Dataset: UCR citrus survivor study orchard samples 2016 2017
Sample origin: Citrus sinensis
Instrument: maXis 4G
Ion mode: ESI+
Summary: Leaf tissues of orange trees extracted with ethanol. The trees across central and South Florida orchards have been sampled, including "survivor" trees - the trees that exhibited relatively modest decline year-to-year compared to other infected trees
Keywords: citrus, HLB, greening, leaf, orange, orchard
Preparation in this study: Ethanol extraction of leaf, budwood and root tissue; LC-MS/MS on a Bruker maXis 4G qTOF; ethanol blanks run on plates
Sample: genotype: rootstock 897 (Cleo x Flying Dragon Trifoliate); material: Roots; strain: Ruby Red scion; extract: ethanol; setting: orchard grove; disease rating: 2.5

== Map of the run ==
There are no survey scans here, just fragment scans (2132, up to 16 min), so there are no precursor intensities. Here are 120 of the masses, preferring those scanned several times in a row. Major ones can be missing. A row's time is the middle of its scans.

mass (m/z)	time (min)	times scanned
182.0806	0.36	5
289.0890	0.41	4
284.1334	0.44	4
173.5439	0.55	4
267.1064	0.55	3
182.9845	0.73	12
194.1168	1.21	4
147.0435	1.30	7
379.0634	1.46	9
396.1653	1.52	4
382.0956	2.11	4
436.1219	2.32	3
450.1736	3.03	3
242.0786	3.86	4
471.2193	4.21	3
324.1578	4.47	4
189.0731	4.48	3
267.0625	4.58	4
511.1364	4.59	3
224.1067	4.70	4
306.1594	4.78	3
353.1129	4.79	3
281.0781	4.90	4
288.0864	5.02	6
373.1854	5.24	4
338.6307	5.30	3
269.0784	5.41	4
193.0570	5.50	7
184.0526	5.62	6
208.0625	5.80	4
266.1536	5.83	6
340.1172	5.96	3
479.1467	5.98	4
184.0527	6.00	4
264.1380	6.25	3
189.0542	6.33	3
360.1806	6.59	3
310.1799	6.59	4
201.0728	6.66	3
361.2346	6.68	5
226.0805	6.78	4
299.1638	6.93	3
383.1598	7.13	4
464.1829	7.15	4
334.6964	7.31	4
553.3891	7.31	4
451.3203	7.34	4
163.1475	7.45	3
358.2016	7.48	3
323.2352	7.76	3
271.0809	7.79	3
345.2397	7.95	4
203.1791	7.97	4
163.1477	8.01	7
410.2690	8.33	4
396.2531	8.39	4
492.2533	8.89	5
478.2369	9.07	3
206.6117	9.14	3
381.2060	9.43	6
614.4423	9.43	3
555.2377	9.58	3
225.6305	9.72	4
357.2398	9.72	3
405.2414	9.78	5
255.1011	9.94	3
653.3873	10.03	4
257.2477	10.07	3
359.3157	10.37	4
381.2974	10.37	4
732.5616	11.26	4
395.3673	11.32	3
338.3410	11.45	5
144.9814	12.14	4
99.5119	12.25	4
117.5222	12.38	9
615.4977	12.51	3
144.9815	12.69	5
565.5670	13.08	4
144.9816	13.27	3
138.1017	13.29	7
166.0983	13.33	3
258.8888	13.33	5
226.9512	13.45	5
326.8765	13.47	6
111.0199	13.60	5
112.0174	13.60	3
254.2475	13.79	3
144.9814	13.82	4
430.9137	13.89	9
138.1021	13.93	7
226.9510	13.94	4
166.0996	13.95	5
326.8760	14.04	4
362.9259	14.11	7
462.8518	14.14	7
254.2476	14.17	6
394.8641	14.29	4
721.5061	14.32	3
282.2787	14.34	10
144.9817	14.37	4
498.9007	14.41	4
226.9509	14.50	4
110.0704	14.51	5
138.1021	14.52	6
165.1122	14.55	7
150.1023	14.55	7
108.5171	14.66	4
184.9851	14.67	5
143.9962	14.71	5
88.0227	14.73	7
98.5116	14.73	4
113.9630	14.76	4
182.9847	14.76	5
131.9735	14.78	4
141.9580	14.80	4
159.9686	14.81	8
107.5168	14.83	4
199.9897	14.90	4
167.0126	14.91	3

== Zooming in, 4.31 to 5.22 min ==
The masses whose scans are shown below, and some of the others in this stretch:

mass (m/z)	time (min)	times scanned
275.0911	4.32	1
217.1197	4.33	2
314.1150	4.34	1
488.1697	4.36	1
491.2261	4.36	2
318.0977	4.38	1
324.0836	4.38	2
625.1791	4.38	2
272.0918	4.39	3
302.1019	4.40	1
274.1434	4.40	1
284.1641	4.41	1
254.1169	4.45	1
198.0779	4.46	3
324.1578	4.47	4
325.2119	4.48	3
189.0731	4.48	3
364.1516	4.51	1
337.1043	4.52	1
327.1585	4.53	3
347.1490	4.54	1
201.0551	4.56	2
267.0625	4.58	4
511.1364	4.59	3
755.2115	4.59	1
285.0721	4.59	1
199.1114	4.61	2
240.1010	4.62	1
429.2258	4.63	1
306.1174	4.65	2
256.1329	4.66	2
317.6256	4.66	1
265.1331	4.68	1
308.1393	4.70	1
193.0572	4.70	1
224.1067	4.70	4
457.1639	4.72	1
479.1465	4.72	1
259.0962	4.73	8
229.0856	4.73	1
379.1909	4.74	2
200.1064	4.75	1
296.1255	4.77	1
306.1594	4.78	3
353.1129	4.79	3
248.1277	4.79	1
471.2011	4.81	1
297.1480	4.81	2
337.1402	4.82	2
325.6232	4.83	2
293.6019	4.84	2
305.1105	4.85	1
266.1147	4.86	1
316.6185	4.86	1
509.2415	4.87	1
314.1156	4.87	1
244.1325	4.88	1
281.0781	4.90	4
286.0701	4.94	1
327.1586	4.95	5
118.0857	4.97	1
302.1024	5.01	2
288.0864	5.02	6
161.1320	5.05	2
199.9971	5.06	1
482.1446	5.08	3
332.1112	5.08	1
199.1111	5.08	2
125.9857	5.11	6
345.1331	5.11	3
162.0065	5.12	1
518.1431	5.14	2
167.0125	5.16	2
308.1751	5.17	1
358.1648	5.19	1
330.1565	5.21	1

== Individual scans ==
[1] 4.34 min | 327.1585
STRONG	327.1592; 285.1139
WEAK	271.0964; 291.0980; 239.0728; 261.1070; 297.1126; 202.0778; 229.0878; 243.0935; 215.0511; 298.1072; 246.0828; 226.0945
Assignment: Best ion formula, uncertain: C20H23O4+.

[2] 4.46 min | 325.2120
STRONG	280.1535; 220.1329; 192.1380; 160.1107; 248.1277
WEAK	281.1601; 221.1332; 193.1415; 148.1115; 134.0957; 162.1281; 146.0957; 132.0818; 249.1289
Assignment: Likely formula C17H25NO4 ([M+NH4]+, ion C17H29N2O4+). (p = 0.72).
Peak formulas, by exact mass:
  134.0957 C9H12N+
  146.0957 C10H12N+
  148.1115 C10H14N+
  160.1107 C11H14N+
  162.1281 C11H16N+
  192.1380 C12H18NO+
  220.1329 C13H18NO2+
  248.1277 C14H18NO3+
  280.1535 C15H22NO4+
Possible structures for C17H25NO4 [M+NH4]+ (probability):
  COCC(=O)N(c1c(C)cccc1C)C(C)C(=O)OC(C)C, p=0.34
  none of these, p=0.66

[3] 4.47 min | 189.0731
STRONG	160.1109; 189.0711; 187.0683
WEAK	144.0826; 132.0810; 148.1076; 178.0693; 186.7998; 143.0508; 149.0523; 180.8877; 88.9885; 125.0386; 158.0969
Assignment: No confident formula. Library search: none.

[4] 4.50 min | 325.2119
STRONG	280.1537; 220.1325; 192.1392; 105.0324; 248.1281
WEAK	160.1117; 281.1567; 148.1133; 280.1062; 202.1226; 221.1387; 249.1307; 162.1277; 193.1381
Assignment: Best ion formula, uncertain: C17H29N2O4+. (p = 0.72).
Peak formulas, by exact mass:
  105.0324 C7H5O+
  160.1117 C11H14N+
  220.1325 C13H18NO2+
  248.1281 C14H18NO3+
  280.1537 C15H22NO4+
Possible structures for C17H25NO4 [M+NH4]+ (probability):
  COCC(=O)N(c1c(C)cccc1C)C(C)C(=O)OC(C)C, p=0.34
  none of these, p=0.66

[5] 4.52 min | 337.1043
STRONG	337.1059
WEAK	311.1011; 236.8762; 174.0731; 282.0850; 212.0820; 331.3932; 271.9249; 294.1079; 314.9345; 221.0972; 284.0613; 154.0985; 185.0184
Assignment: The ion is C18H18NaO5+. Another ion of the same compound would help confirm this.

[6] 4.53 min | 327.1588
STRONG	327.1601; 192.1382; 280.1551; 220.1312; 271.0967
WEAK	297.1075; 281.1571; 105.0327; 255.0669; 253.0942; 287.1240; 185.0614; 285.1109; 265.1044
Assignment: Best ion formula, uncertain: C20H23O4+.

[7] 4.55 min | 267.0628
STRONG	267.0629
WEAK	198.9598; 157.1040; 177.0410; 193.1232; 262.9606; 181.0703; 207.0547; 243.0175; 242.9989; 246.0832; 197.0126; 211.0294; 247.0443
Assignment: The ion is C14H12NaO4+. Another ion of the same compound would help confirm this.

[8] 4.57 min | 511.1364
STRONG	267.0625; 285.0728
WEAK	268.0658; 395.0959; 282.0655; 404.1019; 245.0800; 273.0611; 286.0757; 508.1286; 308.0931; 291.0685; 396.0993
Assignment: Best ion formula, uncertain: C28H24NaO8+. (p = 0.67).
Peak formulas, by exact mass:
  245.0800 C14H13O4+

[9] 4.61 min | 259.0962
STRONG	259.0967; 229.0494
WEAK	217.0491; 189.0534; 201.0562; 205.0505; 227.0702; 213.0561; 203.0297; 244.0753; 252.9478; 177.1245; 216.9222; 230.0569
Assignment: The ion is C15H15O4+. (p = 1.00).
Peak formulas, by exact mass:
  189.0534 C11H9O3+
  217.0491 C12H9O4+
  227.0702 C14H11O3+
  229.0494 C13H9O4+
  259.0967 precursor
Possible structures for C15H14O4 [M+H]+ (probability):
  Xanthoxyletin, COc1c2c(cc3oc(=O)ccc13)OC(C)(C)C=C2, p=0.07
  5-Methoxyseselin, COc1cc2c(c3oc(=O)ccc13)C=CC(C)(C)O2, p=0.06
  Alloxanthoxyletin, COc1cc2oc(=O)ccc2c2c1C=CC(C)(C)O2, p=0.05
  none of these, p=0.82

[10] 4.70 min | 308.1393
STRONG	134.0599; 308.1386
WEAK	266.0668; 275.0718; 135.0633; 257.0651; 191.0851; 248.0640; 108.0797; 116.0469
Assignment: Likely formula C18H17N3O2 ([M+H]+, ion C18H18N3O2+). (p = 0.96).
Peak formulas, by exact mass:
  134.0599 C8H8NO+
  308.1386 precursor
Possible structures for C18H17N3O2 [M+H]+ (probability):
  Anitrazafen, COc1ccc(-c2nnc(C)nc2-c2ccc(OC)cc2)cc1, p=0.37
  CNc1ccccc1C(=O)NCC(=O)c1c[nH]c2ccccc12 (in silico), p=0.07
  none of these, p=0.56

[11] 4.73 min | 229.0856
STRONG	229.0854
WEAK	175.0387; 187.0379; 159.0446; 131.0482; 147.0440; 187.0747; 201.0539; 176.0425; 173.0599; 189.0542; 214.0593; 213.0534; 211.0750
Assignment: The ion is C14H13O3+. (p = 1.00). Likely class: Coumarins and derivatives.
Peak formulas, by exact mass:
  131.0482 C9H7O+
  147.0440 C9H7O2+
  159.0446 C10H7O2+
  173.0599 C11H9O2+
  175.0387 C10H7O3+
  187.0379 C11H7O3+
  187.0747 C12H11O2+
  189.0542 C11H9O3+
  201.0539 C12H9O3+
  211.0750 C14H11O2+
  213.0534 C13H9O3+
  229.0854 precursor

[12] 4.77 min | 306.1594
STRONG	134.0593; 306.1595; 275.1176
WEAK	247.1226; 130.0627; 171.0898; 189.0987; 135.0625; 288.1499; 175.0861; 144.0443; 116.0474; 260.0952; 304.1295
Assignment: The ion is C19H20N3O+. (p = 1.00).
Peak formulas, by exact mass:
  134.0593 C8H8NO+
  171.0898 C11H11N2+
  175.0861 C10H11N2O+
  247.1226 C17H15N2+
  275.1176 C18H15N2O+
  288.1499 C19H18N3+
  306.1595 precursor

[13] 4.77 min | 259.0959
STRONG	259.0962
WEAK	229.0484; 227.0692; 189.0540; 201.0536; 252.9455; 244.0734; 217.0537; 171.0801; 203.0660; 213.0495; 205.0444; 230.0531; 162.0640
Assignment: The ion is C15H15O4+. (p = 0.99).
Peak formulas, by exact mass:
  171.0801 C12H11O+
  189.0540 C11H9O3+
  201.0536 C12H9O3+
  227.0692 C14H11O3+
  229.0484 C13H9O4+
  259.0962 precursor
Possible structures for C15H14O4 [M+H]+ (probability):
  5-Methoxyseselin, COc1cc2c(c3oc(=O)ccc13)C=CC(C)(C)O2, p=0.10
  Xanthoxyletin, COc1c2c(cc3oc(=O)ccc13)OC(C)(C)C=C2, p=0.07
  5-methoxy-2,2-dimethylpyrano[3,2-h]chromen-9-one, COc1cc2ccc(=O)oc2c2c1C=CC(C)(C)O2, p=0.06
  4-methoxy-8,8-dimethylpyrano[2,3-f]chromen-2-one, COc1cc(=O)oc2c3c(ccc12)OC(C)(C)C=C3, p=0.06
  6-methoxy-8,8-dimethyl-2H,8H-pyrano[3,2-g]chromen-2-one, COC1=CC(C)(C)Oc2cc3oc(=O)ccc3cc21, p=0.04
  none of these, p=0.67

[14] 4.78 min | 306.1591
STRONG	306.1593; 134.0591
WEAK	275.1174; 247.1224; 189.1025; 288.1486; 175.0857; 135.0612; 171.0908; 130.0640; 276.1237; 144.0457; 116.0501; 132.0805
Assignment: Likely formula C19H19N3O ([M+H]+, ion C19H20N3O+). (p = 1.00).
Peak formulas, by exact mass:
  130.0640 C9H8N+
  134.0591 C8H8NO+
  171.0908 C11H11N2+
  175.0857 C10H11N2O+
  189.1025 C11H13N2O+
  247.1224 C17H15N2+
  275.1174 C18H15N2O+
  288.1486 C19H18N3+
  306.1593 precursor

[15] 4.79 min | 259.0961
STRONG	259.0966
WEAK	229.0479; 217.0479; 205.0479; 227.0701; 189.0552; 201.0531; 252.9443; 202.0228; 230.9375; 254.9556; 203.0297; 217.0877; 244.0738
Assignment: The ion is C15H15O4+. (p = 0.99).
Peak formulas, by exact mass:
  189.0552 C11H9O3+
  201.0531 C12H9O3+
  205.0479 C11H9O4+
  217.0479 C12H9O4+
  227.0701 C14H11O3+
  229.0479 C13H9O4+
  259.0966 precursor

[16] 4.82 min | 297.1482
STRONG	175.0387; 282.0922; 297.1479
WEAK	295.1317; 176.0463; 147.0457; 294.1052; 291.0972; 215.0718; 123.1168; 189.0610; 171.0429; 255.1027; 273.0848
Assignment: The ion is C19H21O3+. (p = 0.94).
Peak formulas, by exact mass:
  123.1168 C9H15+
  171.0429 C11H7O2+
  175.0387 C10H7O3+
  297.1479 precursor

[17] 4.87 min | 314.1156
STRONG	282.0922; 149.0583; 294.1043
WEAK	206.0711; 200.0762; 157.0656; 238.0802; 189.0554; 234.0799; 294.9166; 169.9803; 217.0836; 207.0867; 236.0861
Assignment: Best ion formula, uncertain: C15H21ClNO4+. This scan alone may not settle the call. Much of the strong signal is not assigned to this ion.

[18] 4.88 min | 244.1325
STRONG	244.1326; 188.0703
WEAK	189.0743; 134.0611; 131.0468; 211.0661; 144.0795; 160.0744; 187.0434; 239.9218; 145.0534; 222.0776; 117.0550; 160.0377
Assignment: Likely formula C15H17NO2 ([M+H]+, ion C15H18NO2+). This scan alone may not settle the call. (p = 0.77).
Peak formulas, by exact mass:
  188.0703 C11H10NO2+
  244.1326 precursor

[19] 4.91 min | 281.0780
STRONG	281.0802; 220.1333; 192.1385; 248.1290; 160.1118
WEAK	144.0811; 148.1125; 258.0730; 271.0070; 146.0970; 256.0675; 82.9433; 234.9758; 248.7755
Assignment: Small ions: 148.1125 C10H14N+, 144.0811 C10H10N+. No confident formula. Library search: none.

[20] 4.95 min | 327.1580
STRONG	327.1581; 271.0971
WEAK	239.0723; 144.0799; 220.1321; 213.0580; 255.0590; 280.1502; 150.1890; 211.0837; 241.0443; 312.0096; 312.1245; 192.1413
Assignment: Best ion formula, uncertain: C20H23O4+.

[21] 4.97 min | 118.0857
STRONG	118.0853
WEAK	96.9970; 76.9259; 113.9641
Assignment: Best ion formula, uncertain: C5H12NO2+. This scan alone may not settle the call.

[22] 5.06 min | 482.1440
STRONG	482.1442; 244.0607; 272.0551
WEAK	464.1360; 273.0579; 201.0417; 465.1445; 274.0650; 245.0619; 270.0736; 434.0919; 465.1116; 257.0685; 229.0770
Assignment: Likely formula C25H23NO9 ([M+H]+, ion C25H24NO9+). (p = 0.93).
Peak formulas, by exact mass:
  244.0607 C13H10NO4+
  270.0736 C15H12NO4+
  272.0551 C14H10NO5+
  465.1116 C25H21O9+
  482.1442 precursor

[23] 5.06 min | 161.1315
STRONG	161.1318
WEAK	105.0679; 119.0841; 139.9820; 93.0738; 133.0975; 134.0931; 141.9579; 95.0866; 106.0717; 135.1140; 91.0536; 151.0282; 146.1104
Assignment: Best ion formula, uncertain: C12H17+.

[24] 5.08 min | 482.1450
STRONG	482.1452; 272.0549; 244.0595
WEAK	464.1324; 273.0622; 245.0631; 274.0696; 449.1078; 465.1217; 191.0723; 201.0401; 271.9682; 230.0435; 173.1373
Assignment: Likely formula C25H23NO9 ([M+H]+, ion C25H24NO9+). (p = 0.89).
Peak formulas, by exact mass:
  201.0401 C8H9O6+
  230.0435 C12H8NO4+
  244.0595 C13H10NO4+
  272.0549 C14H10NO5+
  274.0696 C14H12NO5+
  464.1324 C25H22NO8+
  482.1452 precursor

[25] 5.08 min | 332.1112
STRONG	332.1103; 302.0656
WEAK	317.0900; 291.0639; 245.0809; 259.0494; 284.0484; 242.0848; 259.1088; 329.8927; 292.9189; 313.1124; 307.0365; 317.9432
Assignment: The ion is C17H18NO6+. This scan alone may not settle the call.

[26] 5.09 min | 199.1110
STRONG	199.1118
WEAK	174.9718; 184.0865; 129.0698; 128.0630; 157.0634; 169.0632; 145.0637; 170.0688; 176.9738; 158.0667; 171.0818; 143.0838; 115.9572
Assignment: The ion is C14H15O+. This scan alone may not settle the call.

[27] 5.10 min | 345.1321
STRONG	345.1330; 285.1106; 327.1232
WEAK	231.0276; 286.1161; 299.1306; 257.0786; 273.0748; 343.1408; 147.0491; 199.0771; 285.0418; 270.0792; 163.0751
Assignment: The ion is C19H21O6+. (p = 0.92).
Peak formulas, by exact mass:
  163.0751 C10H11O2+
  231.0276 C12H7O5+
  257.0786 C15H13O4+
  273.0748 C15H13O5+
  285.1106 C17H17O4+
  327.1232 C19H19O5+
  345.1330 precursor

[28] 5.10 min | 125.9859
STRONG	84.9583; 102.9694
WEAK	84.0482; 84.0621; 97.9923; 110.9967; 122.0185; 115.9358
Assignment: Reads as calcium adduct ion (CaC3H4NO2+). (p = 0.65)

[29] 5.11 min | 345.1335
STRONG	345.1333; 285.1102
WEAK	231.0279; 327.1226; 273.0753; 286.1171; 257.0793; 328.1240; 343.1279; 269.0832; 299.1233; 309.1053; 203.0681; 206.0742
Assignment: The ion is C19H21O6+. (p = 0.93).
Peak formulas, by exact mass:
  203.0681 C12H11O3+
  231.0279 C12H7O5+
  257.0793 C15H13O4+
  273.0753 C15H13O5+
  285.1102 C17H17O4+
  327.1226 C19H19O5+
  345.1333 precursor

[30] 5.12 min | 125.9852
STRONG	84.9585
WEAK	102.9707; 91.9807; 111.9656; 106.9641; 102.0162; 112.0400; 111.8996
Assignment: Reads as calcium adduct ion (CaC3H4NO2+). This scan alone may not settle the call. (p = 0.88)

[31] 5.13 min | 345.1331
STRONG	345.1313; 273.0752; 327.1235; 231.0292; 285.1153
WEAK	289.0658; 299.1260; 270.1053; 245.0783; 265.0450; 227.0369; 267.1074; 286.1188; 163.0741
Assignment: Best ion formula, uncertain: C19H21O6+.

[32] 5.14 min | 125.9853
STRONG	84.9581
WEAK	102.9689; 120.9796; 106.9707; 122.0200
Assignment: Reads as calcium adduct ion (CaC3H4NO2+). (p = 0.89)

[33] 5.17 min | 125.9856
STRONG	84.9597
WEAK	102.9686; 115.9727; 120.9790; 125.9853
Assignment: Reads as calcium adduct ion (CaC3H4NO2+). (p = 0.89)

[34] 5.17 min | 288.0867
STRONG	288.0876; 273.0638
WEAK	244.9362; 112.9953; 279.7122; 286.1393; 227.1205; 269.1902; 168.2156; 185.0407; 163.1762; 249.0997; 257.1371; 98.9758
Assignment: The ion is C15H14NO5+. This scan alone may not settle the call.

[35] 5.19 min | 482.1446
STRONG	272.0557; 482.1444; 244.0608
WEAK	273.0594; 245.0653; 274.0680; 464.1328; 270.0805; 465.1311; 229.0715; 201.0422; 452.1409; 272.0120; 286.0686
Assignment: Likely formula C25H23NO9 ([M+H]+, ion C25H24NO9+). (p = 0.95). Likely class: Benzodioxanes.
Peak formulas, by exact mass:
  244.0608 C13H10NO4+
  272.0557 C14H10NO5+
  274.0680 C14H12NO5+
  464.1328 C25H22NO8+
  482.1444 precursor

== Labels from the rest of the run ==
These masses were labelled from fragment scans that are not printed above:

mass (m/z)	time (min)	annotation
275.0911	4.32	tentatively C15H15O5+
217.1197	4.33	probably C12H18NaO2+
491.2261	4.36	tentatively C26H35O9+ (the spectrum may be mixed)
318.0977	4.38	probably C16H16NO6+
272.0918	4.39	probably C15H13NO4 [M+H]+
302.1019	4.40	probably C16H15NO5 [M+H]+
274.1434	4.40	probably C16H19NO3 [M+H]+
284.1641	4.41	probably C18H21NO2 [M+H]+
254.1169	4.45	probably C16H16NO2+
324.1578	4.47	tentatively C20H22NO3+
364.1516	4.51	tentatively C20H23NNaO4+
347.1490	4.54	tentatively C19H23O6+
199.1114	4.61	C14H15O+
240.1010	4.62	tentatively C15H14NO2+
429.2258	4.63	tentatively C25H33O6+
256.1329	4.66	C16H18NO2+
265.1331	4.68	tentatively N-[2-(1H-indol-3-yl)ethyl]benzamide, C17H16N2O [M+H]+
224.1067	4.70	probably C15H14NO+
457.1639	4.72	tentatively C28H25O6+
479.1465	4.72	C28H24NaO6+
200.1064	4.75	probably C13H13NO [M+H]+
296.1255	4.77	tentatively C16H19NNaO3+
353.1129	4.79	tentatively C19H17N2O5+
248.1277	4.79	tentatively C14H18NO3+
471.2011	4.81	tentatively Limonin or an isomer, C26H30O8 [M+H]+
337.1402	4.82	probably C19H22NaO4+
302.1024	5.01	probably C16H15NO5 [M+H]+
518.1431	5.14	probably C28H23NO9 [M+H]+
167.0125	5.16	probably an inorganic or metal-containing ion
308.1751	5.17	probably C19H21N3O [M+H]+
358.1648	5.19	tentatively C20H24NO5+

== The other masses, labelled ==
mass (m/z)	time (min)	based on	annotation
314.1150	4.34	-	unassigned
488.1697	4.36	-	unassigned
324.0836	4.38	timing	probably [M+Na]+ of the molecule that gives 302.1019 (C16H15NO5)
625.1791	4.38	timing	probably [2M+Na]+ of the molecule that gives 302.1019 (C16H15NO5)
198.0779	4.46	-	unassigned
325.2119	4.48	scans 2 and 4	probably C17H25NO4 [M+NH4]+
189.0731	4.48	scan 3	unassigned
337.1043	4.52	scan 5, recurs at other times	probably C18H18NaO5+ (perhaps background, or a peak's tail)
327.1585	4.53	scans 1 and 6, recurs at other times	tentatively C20H23O4+ (perhaps background, or a peak's tail)
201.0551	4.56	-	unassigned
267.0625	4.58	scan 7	probably C14H12NaO4+
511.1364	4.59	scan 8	tentatively C28H24NaO8+
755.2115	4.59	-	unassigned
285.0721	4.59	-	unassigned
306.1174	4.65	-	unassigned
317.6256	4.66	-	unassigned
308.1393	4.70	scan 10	probably C18H17N3O2 [M+H]+
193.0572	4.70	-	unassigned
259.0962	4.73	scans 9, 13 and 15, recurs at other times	C15H15O4+ (perhaps background, or a peak's tail)
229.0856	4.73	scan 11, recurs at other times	C14H13O3+ (perhaps background, or a peak's tail)
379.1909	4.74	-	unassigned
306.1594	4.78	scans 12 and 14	probably C19H19N3O [M+H]+
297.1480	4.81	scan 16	C19H21O3+
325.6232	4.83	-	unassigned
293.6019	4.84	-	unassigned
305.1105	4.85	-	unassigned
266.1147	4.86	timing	probably [M+Na]+ of the molecule that gives 244.1325 (C15H17NO2)
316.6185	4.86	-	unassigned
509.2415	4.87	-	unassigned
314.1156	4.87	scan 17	tentatively C15H21ClNO4+ (the spectrum may be mixed)
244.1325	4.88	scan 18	probably C15H17NO2 [M+H]+
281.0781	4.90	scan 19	unassigned
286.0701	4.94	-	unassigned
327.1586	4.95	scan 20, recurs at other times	tentatively C20H23O4+ (perhaps background, or a peak's tail)
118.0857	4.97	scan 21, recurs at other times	tentatively C5H12NO2+ (perhaps background, or a peak's tail)
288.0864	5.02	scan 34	probably C15H14NO5+
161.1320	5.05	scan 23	tentatively C12H17+
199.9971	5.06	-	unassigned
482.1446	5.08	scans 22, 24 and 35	probably C25H23NO9 [M+H]+
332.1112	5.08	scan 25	probably C17H18NO6+
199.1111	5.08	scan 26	probably C14H15O+
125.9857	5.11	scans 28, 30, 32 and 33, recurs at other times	probably a calcium adduct ion (perhaps background, or a peak's tail)
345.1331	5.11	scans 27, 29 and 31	C19H21O6+
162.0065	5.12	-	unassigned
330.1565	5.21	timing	probably [M+Na]+ of the molecule that gives 308.1751 (C19H21N3O)

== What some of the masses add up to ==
- At 4.40 min, 3 masses probably come from one molecule, C16H15NO5: 302.1019 [M+H]+, 324.0836 [M+Na]+ and 625.1791 [2M+Na]+.
- At 4.88 min, 2 masses probably come from one molecule, C15H17NO2: 244.1325 [M+H]+ and 266.1147 [M+Na]+.
- At 5.17 min, 2 masses probably come from one molecule, C19H21N3O: 308.1751 [M+H]+ and 330.1565 [M+Na]+.